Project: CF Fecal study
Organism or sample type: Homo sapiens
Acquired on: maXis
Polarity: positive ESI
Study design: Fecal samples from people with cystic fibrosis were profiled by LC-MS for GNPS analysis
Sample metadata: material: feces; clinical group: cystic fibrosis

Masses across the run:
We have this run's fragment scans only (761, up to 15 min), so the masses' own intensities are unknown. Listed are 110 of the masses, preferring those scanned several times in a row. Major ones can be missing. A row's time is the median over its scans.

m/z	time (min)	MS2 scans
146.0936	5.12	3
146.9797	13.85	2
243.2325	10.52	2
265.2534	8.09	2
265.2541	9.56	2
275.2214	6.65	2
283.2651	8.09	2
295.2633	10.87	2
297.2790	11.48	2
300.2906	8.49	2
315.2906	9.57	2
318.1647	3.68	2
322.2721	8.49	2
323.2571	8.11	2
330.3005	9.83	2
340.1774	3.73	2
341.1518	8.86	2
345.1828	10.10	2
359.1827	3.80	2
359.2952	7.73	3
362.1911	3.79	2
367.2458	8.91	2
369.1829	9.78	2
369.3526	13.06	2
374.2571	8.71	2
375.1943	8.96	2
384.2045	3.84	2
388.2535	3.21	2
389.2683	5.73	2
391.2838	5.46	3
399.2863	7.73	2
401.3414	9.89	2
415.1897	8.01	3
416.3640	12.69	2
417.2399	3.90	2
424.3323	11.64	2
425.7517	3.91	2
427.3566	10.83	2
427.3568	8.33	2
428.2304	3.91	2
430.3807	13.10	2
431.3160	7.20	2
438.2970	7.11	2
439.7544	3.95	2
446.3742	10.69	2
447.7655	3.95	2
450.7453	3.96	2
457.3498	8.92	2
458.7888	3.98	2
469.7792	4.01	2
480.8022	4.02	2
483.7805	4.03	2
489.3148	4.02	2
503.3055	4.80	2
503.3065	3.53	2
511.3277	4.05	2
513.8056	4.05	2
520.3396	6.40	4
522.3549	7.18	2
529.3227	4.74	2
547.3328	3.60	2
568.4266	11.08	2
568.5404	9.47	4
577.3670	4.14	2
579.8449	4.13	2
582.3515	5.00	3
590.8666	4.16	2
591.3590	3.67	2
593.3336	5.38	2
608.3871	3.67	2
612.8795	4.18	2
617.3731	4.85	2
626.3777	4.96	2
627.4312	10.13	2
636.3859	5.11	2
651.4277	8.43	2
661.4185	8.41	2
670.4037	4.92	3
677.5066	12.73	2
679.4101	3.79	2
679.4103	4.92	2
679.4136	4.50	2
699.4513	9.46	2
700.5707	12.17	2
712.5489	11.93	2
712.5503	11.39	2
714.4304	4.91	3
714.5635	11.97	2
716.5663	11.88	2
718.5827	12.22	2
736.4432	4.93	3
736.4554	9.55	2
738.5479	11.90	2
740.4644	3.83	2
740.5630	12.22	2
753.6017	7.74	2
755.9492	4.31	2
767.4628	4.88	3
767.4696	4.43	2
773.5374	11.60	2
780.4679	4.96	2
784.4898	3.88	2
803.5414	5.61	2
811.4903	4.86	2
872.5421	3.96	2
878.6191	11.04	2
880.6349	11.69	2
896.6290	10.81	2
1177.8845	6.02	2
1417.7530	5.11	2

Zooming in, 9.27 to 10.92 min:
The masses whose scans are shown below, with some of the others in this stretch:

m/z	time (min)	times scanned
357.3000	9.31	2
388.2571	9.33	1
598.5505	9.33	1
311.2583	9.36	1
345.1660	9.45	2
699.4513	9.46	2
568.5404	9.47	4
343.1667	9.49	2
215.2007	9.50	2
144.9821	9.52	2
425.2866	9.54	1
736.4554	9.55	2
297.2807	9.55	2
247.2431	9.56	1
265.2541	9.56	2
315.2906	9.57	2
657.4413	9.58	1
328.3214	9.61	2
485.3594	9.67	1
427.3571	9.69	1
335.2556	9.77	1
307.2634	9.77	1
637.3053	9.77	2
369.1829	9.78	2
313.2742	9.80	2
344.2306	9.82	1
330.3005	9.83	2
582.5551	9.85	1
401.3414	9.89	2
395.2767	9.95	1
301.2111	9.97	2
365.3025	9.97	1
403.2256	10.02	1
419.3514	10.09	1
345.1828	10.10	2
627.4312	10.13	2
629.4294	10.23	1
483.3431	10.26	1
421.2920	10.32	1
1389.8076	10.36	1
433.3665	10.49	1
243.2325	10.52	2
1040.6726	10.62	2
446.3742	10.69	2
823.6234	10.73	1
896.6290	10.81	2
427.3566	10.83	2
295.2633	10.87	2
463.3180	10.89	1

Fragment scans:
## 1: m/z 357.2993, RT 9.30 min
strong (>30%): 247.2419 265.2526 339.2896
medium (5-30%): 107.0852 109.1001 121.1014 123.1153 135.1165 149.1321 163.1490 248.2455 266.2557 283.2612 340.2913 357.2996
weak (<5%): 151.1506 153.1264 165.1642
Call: MG 18:1, C21H40O4, [M+H]+ (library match). Belongs to monoacylglycerol.
Fragment ions: m/z 357.2996 precursor; m/z 339.2896 C21H39O3+ loss of H2O; m/z 283.2612 C18H35O2+ loss of C3H6O2; m/z 265.2526 C18H33O+ loss of C3H8O3; m/z 247.2419 C18H31+; m/z 165.1642 C12H21+; m/z 163.1490 C12H19+; m/z 153.1264 C10H17O+; m/z 149.1321 C11H17+; m/z 135.1165 C10H15+; m/z 123.1153 C9H15+; m/z 121.1014 C9H13+; m/z 109.1001 C8H13+; m/z 107.0852 C8H11+

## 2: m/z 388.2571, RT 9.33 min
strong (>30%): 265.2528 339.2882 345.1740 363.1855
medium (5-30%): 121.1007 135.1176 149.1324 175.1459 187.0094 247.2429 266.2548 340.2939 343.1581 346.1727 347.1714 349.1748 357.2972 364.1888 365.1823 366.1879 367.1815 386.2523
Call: Small ions: 149.1324 C11H17+, 135.1176 C10H15+. No confident formula. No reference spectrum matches.

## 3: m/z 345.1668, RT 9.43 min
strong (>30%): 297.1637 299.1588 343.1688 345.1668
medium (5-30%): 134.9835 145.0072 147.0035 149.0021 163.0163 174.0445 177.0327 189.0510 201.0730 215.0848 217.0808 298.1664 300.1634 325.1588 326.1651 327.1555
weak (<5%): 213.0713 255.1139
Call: Tentative composition C20H25O5+. This spectrum alone may not be enough to confirm it. Much of the strong signal is not assigned to this ion.

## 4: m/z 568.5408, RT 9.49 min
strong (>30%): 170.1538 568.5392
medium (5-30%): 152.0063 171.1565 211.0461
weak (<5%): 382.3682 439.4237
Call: Candidate ion formulas, none certain: C39H70NO+, score 0.42; C34H70N3O3+, score 0.14. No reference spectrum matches.

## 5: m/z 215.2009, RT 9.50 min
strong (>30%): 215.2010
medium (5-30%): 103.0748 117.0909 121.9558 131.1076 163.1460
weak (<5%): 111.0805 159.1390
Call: Likely formula C13H26O2 ([M+H]+, ion C13H27O2+).
Structure candidates for C13H26O2 [M+H]+, most likely first: 46% Methyl laurate, CCCCCCCCCCCC(=O)OC; 10% Octyl isovalerate, CCCCCCCCOC(=O)CC(C)C; 7% Octyl 2-methylbutyrate, CCCCCCCCOC(=O)C(C)CC; 6% Undecyl acetate, CCCCCCCCCCCOC(C)=O; 3% 6-methylheptyl pentanoate, CCCCC(=O)OCCCCCC(C)C; 28% none of these
Fragment ions: m/z 215.2010 precursor; m/z 159.1390 C9H19O2+ loss of C4H8; m/z 131.1076 C7H15O2+ loss of C6H12; m/z 117.0909 C6H13O2+ loss of C7H14; m/z 111.0805 C7H11O+; m/z 103.0748 C5H11O2+

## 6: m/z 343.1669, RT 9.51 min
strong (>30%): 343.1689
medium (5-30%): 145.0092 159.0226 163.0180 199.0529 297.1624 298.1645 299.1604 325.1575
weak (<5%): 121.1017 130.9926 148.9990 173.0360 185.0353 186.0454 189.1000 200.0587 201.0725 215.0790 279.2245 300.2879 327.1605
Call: Precursor loses H2O to 325.1575, CH2O2 to 297.1624. Small ions: 121.1017 C9H13+. No confident formula. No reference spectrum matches.

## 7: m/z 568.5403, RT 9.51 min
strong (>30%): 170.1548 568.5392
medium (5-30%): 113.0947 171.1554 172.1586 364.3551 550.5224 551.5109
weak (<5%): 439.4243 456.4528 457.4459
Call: Small ions: 170.1548 C10H20NO+. Candidate ion formulas, none certain: C34H70N3O3+, score 0.43. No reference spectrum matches.

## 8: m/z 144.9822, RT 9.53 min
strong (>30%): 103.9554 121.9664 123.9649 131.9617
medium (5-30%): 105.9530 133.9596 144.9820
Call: Likely inorganic or metal-containing ion.

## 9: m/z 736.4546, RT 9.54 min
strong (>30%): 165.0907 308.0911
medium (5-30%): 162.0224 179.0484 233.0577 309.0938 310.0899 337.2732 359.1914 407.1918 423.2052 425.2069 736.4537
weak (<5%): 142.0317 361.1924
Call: Likely formula C39H65N3O8S ([M+H]+, ion C39H66N3O8S+).
Fragment ions: m/z 736.4537 precursor; m/z 423.2052 C19H35O8S+; m/z 407.1918 C22H31O5S+; m/z 337.2732 C21H37O3+; m/z 165.0907 C10H13O2+; m/z 162.0224 C5H8NO3S+; m/z 142.0317 C6H8NOS+

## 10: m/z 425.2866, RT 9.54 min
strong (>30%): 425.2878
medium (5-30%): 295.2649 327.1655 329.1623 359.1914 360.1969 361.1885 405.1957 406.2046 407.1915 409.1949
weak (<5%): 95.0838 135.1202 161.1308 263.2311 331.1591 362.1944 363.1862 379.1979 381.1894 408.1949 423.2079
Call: Tentative composition C22H42NaO6+. Another ion of the same compound would help confirm this.

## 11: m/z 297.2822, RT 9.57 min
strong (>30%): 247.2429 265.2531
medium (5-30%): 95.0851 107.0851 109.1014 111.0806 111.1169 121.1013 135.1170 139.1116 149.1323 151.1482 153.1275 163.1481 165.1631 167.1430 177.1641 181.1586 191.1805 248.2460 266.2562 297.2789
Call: Likely formula C19H36O2 ([M+H]+, ion C19H37O2+). Class: Fatty Acyls.
Fragment ions: m/z 297.2789 precursor; m/z 265.2531 C18H33O+ loss of CH4O; m/z 247.2429 C18H31+; m/z 181.1586 C12H21O+; m/z 167.1430 C11H19O+; m/z 165.1631 C12H21+; m/z 163.1481 C12H19+; m/z 153.1275 C10H17O+; m/z 151.1482 C11H19+; m/z 149.1323 C11H17+; m/z 139.1116 C9H15O+; m/z 135.1170 C10H15+; m/z 121.1013 C9H13+; m/z 111.1169 C8H15+; m/z 111.0806 C7H11O+; m/z 109.1014 C8H13+; m/z 107.0851 C8H11+; m/z 95.0851 C7H11+

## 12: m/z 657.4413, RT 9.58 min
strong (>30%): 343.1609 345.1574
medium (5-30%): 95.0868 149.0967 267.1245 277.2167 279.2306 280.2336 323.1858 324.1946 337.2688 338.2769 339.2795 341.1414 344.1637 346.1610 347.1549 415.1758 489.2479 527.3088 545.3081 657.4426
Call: Tentative composition C39H61O8+. This scan alone may not settle the call.

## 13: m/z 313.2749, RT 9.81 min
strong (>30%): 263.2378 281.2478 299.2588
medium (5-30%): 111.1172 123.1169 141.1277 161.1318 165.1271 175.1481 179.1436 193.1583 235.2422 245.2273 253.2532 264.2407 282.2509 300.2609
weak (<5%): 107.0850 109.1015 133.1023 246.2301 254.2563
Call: Likely formula C19H36O3 ([M+H]+, ion C19H37O3+). Class: Fatty Acyls.
Structure candidates for C19H36O3 [M+H]+, most likely first: 44% Methyl 10-oxooctadecanoate, CCCCCCCCC(=O)CCCCCCCCC(=O)OC; 56% none of these
Fragment ions: m/z 299.2588 C18H35O3+ loss of CH2; m/z 281.2478 C18H33O2+ loss of CH4O; m/z 263.2378 C18H31O+; m/z 253.2532 C17H33O+ loss of C2H4O2; m/z 245.2273 C18H29+; m/z 235.2422 C17H31+ loss of C2H6O3; m/z 165.1271 C11H17O+; m/z 161.1318 C12H17+; m/z 141.1277 C9H17O+; m/z 123.1169 C9H15+; m/z 111.1172 C8H15+; m/z 109.1015 C8H13+; m/z 107.0850 C8H11+

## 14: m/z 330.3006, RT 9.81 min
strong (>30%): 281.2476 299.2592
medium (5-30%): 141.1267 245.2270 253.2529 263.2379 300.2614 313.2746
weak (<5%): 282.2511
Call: Elutes with scan 13, and together they fit one molecule, C19H36O3, as [M+H]+ there and [M+NH4]+ here. The ion is then C19H40NO3+.
Fragment ions: m/z 313.2746 C19H37O3+ loss of NH3; m/z 299.2592 C18H35O3+ loss of CH5N; m/z 281.2476 C18H33O2+; m/z 263.2379 C18H31O+; m/z 253.2529 C17H33O+ loss of C2H7NO2; m/z 245.2270 C18H29+; m/z 141.1267 C9H17O+

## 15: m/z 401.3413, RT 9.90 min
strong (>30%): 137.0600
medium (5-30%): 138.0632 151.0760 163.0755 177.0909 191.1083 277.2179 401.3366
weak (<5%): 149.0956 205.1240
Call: Composition C27H45O2+; not identified further. Class: Prenol lipids.
Fragment ions: m/z 401.3366 precursor; m/z 277.2179 C18H29O2+; m/z 177.0909 C11H13O2+; m/z 163.0755 C10H11O2+; m/z 151.0760 C9H11O2+; m/z 149.0956 C10H13O+; m/z 137.0600 C8H9O2+

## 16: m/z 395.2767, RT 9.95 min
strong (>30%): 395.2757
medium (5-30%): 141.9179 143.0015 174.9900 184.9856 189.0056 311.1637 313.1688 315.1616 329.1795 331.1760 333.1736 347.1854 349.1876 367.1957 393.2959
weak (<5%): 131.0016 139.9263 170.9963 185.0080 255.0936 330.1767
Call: No confident formula. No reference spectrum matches.

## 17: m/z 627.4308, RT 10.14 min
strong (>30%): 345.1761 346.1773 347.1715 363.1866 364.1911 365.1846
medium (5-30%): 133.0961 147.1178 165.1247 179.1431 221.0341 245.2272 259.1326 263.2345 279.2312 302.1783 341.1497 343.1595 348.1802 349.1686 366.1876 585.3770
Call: Small ions: 147.1178 C11H15+. No confident formula. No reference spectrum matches.

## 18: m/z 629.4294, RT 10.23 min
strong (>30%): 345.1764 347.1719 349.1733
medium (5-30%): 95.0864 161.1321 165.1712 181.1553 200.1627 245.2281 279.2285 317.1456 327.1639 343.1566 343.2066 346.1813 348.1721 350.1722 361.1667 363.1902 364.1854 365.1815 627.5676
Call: Small ions: 161.1321 C12H17+, 95.0864 C7H11+. No confident formula. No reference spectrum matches.

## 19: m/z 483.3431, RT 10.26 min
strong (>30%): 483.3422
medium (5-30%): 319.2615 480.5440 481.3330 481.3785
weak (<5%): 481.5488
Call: Tentative composition C29H48NaO4+. Another ion of the same compound would help confirm this.

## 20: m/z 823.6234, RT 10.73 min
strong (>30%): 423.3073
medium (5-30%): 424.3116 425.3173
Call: Tentative composition C46H88NaO10+.

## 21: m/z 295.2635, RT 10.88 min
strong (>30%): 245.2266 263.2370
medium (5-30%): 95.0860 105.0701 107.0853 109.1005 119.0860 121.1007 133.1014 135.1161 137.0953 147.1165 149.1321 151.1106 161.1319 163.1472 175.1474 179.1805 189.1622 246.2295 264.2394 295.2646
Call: Composition C19H35O2+; not identified further. Class: Fatty Acyls.
Fragment ions: m/z 295.2646 precursor; m/z 263.2370 C18H31O+ loss of CH4O; m/z 245.2266 C18H29+; m/z 179.1805 C13H23+; m/z 163.1472 C12H19+; m/z 161.1319 C12H17+; m/z 151.1106 C10H15O+; m/z 149.1321 C11H17+; m/z 147.1165 C11H15+; m/z 137.0953 C9H13O+; m/z 135.1161 C10H15+; m/z 121.1007 C9H13+; m/z 119.0860 C9H11+; m/z 109.1005 C8H13+; m/z 107.0853 C8H11+; m/z 105.0701 C8H9+; m/z 95.0860 C7H11+

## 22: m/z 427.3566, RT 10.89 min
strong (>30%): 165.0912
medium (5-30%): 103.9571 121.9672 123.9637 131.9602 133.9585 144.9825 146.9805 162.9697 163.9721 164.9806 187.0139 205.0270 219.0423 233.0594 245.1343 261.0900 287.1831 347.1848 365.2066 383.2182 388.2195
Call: Tentative composition C29H47O2+. Much of the strong signal is not assigned to this ion.

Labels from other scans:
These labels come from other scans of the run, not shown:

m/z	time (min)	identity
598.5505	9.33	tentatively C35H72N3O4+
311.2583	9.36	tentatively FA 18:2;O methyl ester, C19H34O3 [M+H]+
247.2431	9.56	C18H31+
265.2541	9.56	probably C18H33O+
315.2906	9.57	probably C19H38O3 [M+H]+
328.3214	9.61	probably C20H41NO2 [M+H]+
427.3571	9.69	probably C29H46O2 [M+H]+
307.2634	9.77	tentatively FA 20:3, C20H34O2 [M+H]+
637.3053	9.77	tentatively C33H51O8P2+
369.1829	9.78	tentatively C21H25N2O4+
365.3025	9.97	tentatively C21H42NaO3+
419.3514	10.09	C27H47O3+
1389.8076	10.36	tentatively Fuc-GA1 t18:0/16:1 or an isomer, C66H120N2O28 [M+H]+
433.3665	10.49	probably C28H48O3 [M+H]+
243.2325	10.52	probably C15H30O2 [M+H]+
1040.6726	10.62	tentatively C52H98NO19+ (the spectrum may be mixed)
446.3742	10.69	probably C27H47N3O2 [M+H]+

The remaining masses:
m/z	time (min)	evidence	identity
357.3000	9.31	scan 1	putatively MG 18:1, C21H40O4 [M+H]+
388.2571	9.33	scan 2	unknown
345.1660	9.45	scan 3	tentatively C20H25O5+ (the spectrum may be mixed)
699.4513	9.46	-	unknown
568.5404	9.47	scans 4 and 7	unknown
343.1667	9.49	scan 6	unknown
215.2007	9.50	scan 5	probably C13H26O2 [M+H]+
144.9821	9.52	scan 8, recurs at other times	probably an inorganic or metal-containing ion (perhaps background, or a peak's tail)
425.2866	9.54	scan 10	tentatively C22H42NaO6+
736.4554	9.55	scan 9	probably C39H65N3O8S [M+H]+
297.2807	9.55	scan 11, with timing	probably [M+H-H2O]+ of the molecule that gives 315.2906 (C19H38O3)
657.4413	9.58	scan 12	tentatively C39H61O8+
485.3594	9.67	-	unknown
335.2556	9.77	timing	probably [M+Na]+ of the molecule that gives 313.2742 (C19H36O3)
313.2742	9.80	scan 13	probably C19H36O3 [M+H]+
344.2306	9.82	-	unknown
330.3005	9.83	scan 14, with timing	probably [M+NH4]+ of the molecule that gives 313.2742 (C19H36O3)
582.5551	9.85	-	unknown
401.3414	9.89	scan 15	C27H45O2+
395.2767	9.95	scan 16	unknown
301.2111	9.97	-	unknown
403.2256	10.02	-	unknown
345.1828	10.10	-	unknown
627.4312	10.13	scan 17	unknown
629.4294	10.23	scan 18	unknown
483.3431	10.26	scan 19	tentatively C29H48NaO4+
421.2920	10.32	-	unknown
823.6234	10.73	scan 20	tentatively C46H88NaO10+
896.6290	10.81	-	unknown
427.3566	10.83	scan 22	tentatively C29H47O2+ (the spectrum may be mixed)
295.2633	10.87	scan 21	C19H35O2+
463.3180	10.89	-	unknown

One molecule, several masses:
- At 9.57 min, 2 masses probably come from one molecule, C19H38O3: 315.2906 [M+H]+ and 297.2807 [M+H-H2O]+.
- At 9.80 min, 3 masses probably come from one molecule, C19H36O3: 313.2742 [M+H]+, 335.2556 [M+Na]+ and 330.3005 [M+NH4]+.